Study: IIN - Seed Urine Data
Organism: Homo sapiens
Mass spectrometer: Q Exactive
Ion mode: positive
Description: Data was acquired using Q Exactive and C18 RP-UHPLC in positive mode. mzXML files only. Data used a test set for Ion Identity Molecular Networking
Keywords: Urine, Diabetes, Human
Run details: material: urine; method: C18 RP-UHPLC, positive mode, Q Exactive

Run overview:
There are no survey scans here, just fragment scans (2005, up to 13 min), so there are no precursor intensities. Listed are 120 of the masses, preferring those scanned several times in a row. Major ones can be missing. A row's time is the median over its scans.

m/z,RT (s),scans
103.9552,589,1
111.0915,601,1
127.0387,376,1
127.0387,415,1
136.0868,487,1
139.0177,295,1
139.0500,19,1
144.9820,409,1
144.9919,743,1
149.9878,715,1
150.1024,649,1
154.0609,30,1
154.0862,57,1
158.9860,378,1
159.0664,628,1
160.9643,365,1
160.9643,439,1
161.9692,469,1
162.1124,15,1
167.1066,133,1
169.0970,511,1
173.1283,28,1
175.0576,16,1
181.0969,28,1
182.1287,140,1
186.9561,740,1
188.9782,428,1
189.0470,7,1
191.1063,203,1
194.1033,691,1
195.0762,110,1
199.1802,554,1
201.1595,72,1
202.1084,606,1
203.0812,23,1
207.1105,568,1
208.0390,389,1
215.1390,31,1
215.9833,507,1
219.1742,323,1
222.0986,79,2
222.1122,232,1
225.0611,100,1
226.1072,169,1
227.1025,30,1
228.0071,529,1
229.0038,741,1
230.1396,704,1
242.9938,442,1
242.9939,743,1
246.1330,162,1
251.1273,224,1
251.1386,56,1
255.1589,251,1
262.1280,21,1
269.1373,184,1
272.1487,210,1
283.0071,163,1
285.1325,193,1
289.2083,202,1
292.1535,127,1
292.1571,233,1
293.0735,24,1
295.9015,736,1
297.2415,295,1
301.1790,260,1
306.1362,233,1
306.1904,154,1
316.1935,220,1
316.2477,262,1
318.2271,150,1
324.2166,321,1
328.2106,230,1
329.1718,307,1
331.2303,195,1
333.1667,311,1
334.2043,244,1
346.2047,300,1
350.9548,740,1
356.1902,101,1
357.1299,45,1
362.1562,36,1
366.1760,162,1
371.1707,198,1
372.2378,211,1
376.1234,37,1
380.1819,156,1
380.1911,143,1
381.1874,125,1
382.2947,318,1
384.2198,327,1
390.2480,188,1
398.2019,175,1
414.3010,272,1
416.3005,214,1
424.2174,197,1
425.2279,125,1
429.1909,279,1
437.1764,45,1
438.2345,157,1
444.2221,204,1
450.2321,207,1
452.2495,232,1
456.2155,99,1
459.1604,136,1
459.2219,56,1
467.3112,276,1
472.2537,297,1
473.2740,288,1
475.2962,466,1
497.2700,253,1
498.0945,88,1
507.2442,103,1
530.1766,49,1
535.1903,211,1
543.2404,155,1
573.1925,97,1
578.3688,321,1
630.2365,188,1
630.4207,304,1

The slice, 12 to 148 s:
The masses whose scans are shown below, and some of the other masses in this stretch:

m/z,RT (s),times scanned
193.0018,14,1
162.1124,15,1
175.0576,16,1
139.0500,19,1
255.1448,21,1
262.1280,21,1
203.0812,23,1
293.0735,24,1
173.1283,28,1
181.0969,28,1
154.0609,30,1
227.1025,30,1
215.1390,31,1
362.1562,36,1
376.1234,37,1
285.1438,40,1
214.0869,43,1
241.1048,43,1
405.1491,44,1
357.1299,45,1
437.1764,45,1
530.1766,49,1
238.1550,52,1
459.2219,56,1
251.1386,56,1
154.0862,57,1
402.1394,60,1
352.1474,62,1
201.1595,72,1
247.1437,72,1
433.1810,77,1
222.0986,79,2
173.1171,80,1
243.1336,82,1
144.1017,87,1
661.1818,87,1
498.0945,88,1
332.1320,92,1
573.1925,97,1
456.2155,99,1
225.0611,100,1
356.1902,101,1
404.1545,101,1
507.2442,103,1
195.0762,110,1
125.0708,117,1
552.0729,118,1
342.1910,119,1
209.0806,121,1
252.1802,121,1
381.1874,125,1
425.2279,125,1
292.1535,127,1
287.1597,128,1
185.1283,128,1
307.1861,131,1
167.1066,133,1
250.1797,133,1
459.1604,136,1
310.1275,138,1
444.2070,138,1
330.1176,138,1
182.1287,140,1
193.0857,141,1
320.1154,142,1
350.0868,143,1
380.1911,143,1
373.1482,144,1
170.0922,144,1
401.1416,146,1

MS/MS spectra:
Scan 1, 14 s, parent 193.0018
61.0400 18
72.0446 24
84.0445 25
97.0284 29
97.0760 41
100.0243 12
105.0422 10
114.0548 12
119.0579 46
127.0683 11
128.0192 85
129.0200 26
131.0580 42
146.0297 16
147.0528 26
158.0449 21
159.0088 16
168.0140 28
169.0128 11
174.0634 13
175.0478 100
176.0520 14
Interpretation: Fragments with one fitting formula: 84.0445 C4H6NO+, 72.0446 C3H6NO+. Formula: undetermined. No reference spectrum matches.

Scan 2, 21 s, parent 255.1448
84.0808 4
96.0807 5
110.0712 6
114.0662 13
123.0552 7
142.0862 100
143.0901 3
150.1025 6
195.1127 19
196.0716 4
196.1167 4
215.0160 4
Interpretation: Ion formula probably C11H19N4O3+.
Peaks:
- 195.1127 C10H15N2O2+ loss of CH4N2O
- 150.1025 C8H12N3+
- 142.0862 C7H12NO2+
- 123.0552 C6H7N2O+
- 114.0662 C4H8N3O+
- 110.0712 C5H8N3+
- 96.0807 C6H10N+
- 84.0808 C5H10N+

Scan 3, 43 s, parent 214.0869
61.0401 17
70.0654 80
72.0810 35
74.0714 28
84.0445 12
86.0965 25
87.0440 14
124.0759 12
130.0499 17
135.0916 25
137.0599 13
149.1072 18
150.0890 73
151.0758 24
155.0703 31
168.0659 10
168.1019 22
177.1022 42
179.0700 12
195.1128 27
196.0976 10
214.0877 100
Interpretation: Ion formula probably C8H17NNaO2S+. This ion alone may not settle the call.

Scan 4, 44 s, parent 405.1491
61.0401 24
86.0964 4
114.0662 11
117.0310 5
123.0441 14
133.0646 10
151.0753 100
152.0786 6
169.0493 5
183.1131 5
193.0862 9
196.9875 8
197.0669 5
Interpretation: Fragments with one fitting formula: 123.0441 C7H7O2+, 114.0662 C4H8N3O+. Formula: undetermined. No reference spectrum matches.

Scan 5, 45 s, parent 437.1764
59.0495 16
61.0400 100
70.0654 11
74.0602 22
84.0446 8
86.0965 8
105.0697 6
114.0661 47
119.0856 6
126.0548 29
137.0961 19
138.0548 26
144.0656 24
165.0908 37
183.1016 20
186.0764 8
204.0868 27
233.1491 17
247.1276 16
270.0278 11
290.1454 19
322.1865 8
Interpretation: Fragments with one fitting formula: 144.0656 C6H10NO3+, 138.0548 C7H8NO2+, 137.0961 C9H13O+, 126.0548 C6H8NO2+, 119.0856 C9H11+, 114.0661 C4H8N3O+, 105.0697 C8H9+, 86.0965 C5H12N+, 84.0446 C4H6NO+, 74.0602 C3H8NO+, 70.0654 C4H8N+, 59.0495 C3H7O+. Formula: undetermined. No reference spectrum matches.

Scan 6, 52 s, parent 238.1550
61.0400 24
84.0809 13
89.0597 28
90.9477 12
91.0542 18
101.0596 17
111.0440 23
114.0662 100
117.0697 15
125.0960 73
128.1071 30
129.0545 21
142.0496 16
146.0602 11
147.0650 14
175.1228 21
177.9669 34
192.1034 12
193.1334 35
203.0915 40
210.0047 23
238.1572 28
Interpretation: Ion formula probably C12H20N3O2+. The call may need more than this one scan.
Ranked candidates for C12H19N3O2 [M+H]+:
- 2-amino-6-(pyridin-2-ylmethylamino)hexanoic acid, NC(CCCCNCc1ccccn1)C(=O)O (0.23)
- other (0.77)
Peaks:
- 238.1572 precursor
- 193.1334 C11H17N2O+ loss of CH3NO
- 175.1228 C11H15N2+ loss of CH5NO2
- 146.0602 C9H8NO+
- 128.1071 C7H14NO+
- 125.0960 C8H13O+
- 117.0697 C9H9+
- 114.0662 C4H8N3O+
- 111.0440 C6H7O2+
- 101.0596 C5H9O2+
- 91.0542 C7H7+
- 84.0809 C5H10N+

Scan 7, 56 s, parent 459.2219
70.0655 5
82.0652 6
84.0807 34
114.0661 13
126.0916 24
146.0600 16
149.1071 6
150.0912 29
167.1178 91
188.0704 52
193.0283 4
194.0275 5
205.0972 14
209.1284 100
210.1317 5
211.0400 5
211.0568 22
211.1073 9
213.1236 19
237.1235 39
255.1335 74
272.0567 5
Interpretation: Ion formula probably C23H31N4O6+.
Peaks:
- 255.1335 C12H19N2O4+
- 237.1235 C12H17N2O3+
- 213.1236 C10H17N2O3+
- 211.1073 C10H15N2O3+
- 209.1284 C11H17N2O2+
- 205.0972 C11H13N2O2+
- 188.0704 C11H10NO2+
- 167.1178 C9H15N2O+
- 150.0912 C9H12NO+
- 149.1071 C9H13N2+
- 146.0600 C9H8NO+
- 126.0916 C7H12NO+
- 114.0661 C4H8N3O+
- 84.0807 C5H10N+
- 82.0652 C5H8N+
- 70.0655 C4H8N+

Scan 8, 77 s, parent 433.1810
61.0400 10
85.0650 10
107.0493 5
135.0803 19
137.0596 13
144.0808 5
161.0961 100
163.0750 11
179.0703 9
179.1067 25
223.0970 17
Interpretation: Candidate ion formulas, none certain: C18H29N2O10+, score 0.74. Under C18H29N2O10+: fragments: 223.0970 C12H15O4+, 179.1067 C11H15O2+, 179.0703 C10H11O3+, 163.0750 C10H11O2+, 161.0961 C11H13O+, 144.0808 C10H10N+, 137.0596 C8H9O2+, 135.0803 C9H11O+, 107.0493 C7H7O+, 85.0650 C5H9O+. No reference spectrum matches.

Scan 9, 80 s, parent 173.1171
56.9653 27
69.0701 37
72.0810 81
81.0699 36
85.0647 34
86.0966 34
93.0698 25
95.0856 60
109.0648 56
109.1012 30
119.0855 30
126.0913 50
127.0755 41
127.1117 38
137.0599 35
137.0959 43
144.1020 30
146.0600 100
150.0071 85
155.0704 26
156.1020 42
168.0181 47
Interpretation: Neutral losses: 2 H2O to 137.0959, CH2O2 to 127.1117, C2H6O to 127.0755, CH2O2 + H2O to 109.1012. Fragments with one fitting formula: 144.1020 C7H14NO2+, 127.1117 C8H15O+, 127.0755 C7H11O2+, 126.0913 C7H12NO+, 109.1012 C8H13+, 95.0856 C7H11+, 85.0647 C5H9O+, 81.0699 C6H9+, 69.0701 C5H9+. Formula: undetermined. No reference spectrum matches.

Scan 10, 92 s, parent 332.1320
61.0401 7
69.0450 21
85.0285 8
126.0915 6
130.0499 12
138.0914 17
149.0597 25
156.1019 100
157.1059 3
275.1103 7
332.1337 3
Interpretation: Fragments with one fitting formula: 156.1019 C8H14NO2+, 138.0914 C8H12NO+, 130.0499 C5H8NO3+, 126.0915 C7H12NO+, 85.0285 C4H5O2+, 69.0450 C3H5N2+. Formula: undetermined. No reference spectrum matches.

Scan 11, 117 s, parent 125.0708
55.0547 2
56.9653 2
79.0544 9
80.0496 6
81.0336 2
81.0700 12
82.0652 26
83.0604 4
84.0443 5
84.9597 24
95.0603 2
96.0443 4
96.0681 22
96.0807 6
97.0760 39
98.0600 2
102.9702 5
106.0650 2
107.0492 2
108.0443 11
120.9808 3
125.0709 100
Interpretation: C6H9N2O+; most likely C6H8N2O as [M+H]+. No structure assigned.
Peaks:
- 125.0709 precursor
- 108.0443 C6H6NO+ loss of NH3
- 98.0600 C5H8NO+ loss of HCN
- 97.0760 C5H9N2+ loss of CO
- 96.0443 C5H6NO+ loss of CH3N
- 95.0603 C5H7N2+ loss of CH2O
- 84.0443 C4H6NO+ loss of C2H3N
- 83.0604 C4H7N2+ loss of C2H2O
- 82.0652 C5H8N+ loss of HNCO
- 81.0336 C5H5O+ loss of CH4N2
- 80.0496 C5H6N+ loss of CH3NO
- 55.0547 C4H7+ loss of C2H2N2O

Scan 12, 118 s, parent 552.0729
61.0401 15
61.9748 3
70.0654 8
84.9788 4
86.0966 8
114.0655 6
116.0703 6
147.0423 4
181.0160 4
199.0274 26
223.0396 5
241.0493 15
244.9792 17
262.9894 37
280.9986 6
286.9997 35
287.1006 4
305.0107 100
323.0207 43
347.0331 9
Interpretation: Fragments with one fitting formula: 116.0703 C5H10NO2+, 114.0655 C4H8N3O+, 86.0966 C5H12N+, 70.0654 C4H8N+. Formula: undetermined. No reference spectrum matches.

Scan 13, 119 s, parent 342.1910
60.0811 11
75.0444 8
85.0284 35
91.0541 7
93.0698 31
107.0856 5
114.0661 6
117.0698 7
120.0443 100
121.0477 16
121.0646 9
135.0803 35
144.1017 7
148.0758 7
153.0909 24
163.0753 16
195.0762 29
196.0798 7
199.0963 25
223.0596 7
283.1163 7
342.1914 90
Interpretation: Tentatively the lipid CAR 10:3;O2 (C17H27NO6, [M+H]+).
Peaks:
- 342.1914 precursor
- 283.1163 C14H19O6+ loss of C3H9N
- 199.0963 C10H15O4+
- 163.0753 C10H11O2+
- 153.0909 C9H13O2+
- 148.0758 C9H10NO+
- 144.1017 C7H14NO2+
- 135.0803 C9H11O+
- 121.0646 C8H9O+
- 120.0443 C7H6NO+
- 117.0698 C9H9+
- 107.0856 C8H11+
- 93.0698 C7H9+
- 91.0541 C7H7+
- 85.0284 C4H5O2+
- 75.0444 C3H7O2+
- 60.0811 C3H10N+

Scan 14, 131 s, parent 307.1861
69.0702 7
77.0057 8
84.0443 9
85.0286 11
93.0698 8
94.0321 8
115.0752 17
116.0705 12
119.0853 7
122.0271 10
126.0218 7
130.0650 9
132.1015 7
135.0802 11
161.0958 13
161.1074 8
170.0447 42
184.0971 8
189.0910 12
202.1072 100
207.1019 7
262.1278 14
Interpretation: Neutral losses: C2H7N to 262.1278. Fragments with one fitting formula: 116.0705 C5H10NO2+, 115.0752 C6H11O2+, 93.0698 C7H9+, 85.0286 C4H5O2+, 84.0443 C4H6NO+, 69.0702 C5H9+. Formula: undetermined. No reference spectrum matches.

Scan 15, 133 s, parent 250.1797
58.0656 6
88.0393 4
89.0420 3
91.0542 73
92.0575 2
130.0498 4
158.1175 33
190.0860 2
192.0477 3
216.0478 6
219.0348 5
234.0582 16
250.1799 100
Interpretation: C15H24NO2+; most likely C15H24NO2 as [M]+. No structure assigned. A better scan would help confirm this.
Peaks:
- 250.1799 precursor
- 158.1175 C8H16NO2+ loss of C7H8
- 91.0542 C7H7+
- 88.0393 C3H6NO2+
- 58.0656 C3H8N+

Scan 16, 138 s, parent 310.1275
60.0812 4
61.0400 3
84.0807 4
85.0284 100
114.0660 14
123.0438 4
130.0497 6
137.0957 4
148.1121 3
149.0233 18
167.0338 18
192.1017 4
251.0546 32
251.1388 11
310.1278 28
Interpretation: The ion is C15H20NO6+.
Peaks:
- 310.1278 precursor
- 251.0546 C12H11O6+ loss of C3H9N
- 167.0338 C8H7O4+
- 149.0233 C8H5O3+
- 137.0957 C9H13O+
- 130.0497 C5H8NO3+
- 85.0284 C4H5O2+

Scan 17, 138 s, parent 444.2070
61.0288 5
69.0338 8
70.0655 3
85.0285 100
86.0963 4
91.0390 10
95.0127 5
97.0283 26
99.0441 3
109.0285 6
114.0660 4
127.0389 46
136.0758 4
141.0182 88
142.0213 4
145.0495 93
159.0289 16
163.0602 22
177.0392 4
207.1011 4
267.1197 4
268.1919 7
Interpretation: C17H34NO12+; most likely C17H30O12 as [M+NH4]+. No structure assigned. Class: Fatty Acyls.
Peaks:
- 268.1919 C15H26NO3+
- 163.0602 C6H11O5+
- 159.0289 C6H7O5+
- 145.0495 C6H9O4+
- 141.0182 C6H5O4+
- 127.0389 C6H7O3+
- 109.0285 C6H5O2+
- 97.0283 C5H5O2+
- 95.0127 C5H3O2+
- 91.0390 C3H7O3+
- 85.0285 C4H5O2+
- 69.0338 C4H5O+
- 61.0288 C2H5O2+

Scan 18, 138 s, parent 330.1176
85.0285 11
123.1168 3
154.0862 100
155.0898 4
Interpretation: C14H20NO8+; most likely C14H19NO8 as [M+H]+. No structure assigned.
Peaks:
- 154.0862 C8H12NO2+
- 85.0285 C4H5O2+

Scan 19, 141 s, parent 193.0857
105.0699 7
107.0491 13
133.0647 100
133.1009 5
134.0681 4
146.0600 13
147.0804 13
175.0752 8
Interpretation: The ion is C11H13O3+.
Peaks:
- 175.0752 C11H11O2+ loss of H2O
- 147.0804 C10H11O+ loss of CH2O2
- 133.0647 C9H9O+ loss of C2H4O2
- 107.0491 C7H7O+ loss of C4H6O2
- 105.0699 C8H9+ loss of C3H4O3

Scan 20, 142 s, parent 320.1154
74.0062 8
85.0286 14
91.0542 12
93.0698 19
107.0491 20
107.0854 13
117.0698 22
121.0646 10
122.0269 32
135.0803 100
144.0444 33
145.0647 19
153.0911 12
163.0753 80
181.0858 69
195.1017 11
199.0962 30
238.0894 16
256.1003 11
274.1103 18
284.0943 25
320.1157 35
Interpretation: C13H22NO6S+; most likely C13H21NO6S as [M+H]+. No structure assigned.
Peaks:
- 320.1157 precursor
- 284.0943 C13H18NO4S+ loss of 2 H2O
- 274.1103 C12H20NO4S+ loss of CH2O2
- 256.1003 C12H18NO3S+ loss of CH2O2 + H2O
- 238.0894 C12H16NO2S+
- 199.0962 C10H15O4+
- 195.1017 C11H15O3+
- 181.0858 C10H13O3+
- 163.0753 C10H11O2+
- 153.0911 C9H13O2+
- 145.0647 C10H9O+
- 144.0444 C9H6NO+
- 135.0803 C9H11O+
- 122.0269 C3H8NO2S+
- 121.0646 C8H9O+
- 117.0698 C9H9+
- 107.0854 C8H11+
- 107.0491 C7H7O+
- 93.0698 C7H9+
- 91.0542 C7H7+
- 85.0286 C4H5O2+
- 74.0062 C2H4NS+

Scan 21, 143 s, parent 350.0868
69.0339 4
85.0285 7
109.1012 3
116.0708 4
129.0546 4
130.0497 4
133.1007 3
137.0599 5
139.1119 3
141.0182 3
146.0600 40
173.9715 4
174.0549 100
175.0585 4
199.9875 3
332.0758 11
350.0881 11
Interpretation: C16H16NO8+; most likely C16H15NO8 as [M+H]+. No structure assigned.
Peaks:
- 350.0881 precursor
- 332.0758 C16H14NO7+ loss of H2O
- 174.0549 C10H8NO2+
- 146.0600 C9H8NO+
- 137.0599 C8H9O2+
- 129.0546 C6H9O3+
- 116.0708 C5H10NO2+
- 85.0285 C4H5O2+

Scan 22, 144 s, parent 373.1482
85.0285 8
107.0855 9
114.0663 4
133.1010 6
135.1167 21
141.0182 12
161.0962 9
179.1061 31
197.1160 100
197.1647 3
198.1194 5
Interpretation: C17H25O9+; most likely C17H24O9 as [M+H]+. No structure assigned.

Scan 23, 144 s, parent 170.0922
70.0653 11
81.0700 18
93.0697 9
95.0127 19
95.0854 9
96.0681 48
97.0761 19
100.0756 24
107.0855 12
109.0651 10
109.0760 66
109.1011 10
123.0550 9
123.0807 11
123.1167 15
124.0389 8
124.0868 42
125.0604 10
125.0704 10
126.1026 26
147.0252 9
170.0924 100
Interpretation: C7H12N3O2+; most likely C7H11N3O2 as [M+H]+. No structure assigned.
Ranked candidates for C7H11N3O2 [M+H]+:
- 3-methylhistidine, Cn1cncc1CC(N)C(=O)O (0.23)
- 1-Methyl-L-histidine, Cn1cnc(CC(N)C(=O)O)c1 (0.08)
- other (0.69)
Peaks:
- 170.0924 precursor
- 126.1026 C6H12N3+ loss of CO2
- 125.0704 C6H9N2O+ loss of CH3NO
- 124.0868 C6H10N3+ loss of CH2O2
- 124.0389 C6H6NO2+ loss of CH6N2
- 123.0550 C6H7N2O+ loss of CH5NO
- 109.0760 C6H9N2+ loss of CH3NO2
- 100.0756 C5H10NO+ loss of C2H2N2O
- 97.0761 C5H9N2+ loss of C2H3NO2
- 95.0127 C5H3O2+ loss of C2H9N3
- 81.0700 C6H9+ loss of CH3N3O2
- 70.0653 C4H8N+

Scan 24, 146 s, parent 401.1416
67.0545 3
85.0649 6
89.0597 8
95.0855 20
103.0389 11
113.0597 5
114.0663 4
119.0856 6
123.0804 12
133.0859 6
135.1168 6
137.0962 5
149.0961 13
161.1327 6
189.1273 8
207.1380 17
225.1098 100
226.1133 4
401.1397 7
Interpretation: C16H26NaO10+; most likely C16H26O10 as [M+Na]+. No structure assigned. This ion alone may not settle the call.
Peaks:
- 401.1397 precursor
- 225.1098 C10H18NaO4+
- 207.1380 C13H19O2+
- 189.1273 C13H17O+
- 161.1327 C12H17+
- 149.0961 C10H13O+
- 137.0962 C9H13O+
- 135.1168 C10H15+
- 133.0859 C6H13O3+
- 123.0804 C8H11O+
- 119.0856 C9H11+
- 113.0597 C6H9O2+
- 103.0389 C4H7O3+
- 95.0855 C7H11+
- 89.0597 C4H9O2+
- 85.0649 C5H9O+

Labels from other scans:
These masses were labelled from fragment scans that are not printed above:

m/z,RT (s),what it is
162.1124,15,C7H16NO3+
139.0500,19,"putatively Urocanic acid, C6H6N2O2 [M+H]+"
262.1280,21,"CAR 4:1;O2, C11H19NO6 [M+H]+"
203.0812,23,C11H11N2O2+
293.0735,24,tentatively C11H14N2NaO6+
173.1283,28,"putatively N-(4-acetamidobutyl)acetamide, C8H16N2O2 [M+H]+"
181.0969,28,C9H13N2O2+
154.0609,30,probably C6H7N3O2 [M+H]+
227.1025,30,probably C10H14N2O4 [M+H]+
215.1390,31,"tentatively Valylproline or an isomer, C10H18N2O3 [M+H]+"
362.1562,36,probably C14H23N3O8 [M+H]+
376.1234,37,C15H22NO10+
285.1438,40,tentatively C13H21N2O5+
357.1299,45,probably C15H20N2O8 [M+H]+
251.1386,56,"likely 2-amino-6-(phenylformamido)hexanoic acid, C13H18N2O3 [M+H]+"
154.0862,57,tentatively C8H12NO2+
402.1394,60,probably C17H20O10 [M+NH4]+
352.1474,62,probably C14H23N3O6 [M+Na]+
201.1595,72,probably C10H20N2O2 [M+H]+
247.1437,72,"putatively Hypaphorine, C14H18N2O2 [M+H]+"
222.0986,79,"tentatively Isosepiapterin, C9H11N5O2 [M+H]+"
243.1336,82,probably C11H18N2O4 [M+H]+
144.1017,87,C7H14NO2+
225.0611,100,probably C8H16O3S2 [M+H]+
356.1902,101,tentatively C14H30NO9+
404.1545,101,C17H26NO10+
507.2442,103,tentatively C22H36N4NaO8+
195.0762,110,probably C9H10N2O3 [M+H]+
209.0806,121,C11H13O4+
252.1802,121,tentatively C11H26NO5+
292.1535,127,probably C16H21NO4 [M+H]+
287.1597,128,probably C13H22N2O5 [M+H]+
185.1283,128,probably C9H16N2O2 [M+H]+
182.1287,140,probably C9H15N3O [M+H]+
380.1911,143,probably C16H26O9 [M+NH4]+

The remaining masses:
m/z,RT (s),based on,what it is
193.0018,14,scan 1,unlabelled
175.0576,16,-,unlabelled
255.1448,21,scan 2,tentatively C11H19N4O3+
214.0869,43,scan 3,tentatively C8H17NNaO2S+
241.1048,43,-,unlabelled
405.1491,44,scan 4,unlabelled
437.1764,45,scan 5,unlabelled
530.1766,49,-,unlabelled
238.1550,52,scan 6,tentatively C12H20N3O2+
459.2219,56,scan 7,tentatively C23H31N4O6+
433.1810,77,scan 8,unlabelled
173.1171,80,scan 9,unlabelled
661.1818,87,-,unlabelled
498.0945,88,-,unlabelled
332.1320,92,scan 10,unlabelled
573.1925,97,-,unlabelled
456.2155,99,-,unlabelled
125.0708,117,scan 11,probably C6H8N2O [M+H]+
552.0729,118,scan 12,unlabelled
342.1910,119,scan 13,"tentatively CAR 10:3;O2, C17H27NO6 [M+H]+"
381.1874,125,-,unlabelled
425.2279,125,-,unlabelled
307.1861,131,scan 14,unlabelled
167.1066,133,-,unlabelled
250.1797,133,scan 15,probably C15H24NO2 [M]+
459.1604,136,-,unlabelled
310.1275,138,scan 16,C15H20NO6+
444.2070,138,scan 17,probably C17H30O12 [M+NH4]+
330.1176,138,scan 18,probably C14H19NO8 [M+H]+
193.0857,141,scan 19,C11H13O3+
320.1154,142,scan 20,probably C13H21NO6S [M+H]+
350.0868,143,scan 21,probably C16H15NO8 [M+H]+
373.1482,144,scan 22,probably C17H24O9 [M+H]+
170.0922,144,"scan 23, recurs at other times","probably C7H11N3O2 [M+H]+ (perhaps background, or a peak's tail)"
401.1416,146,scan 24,probably C16H26O10 [M+Na]+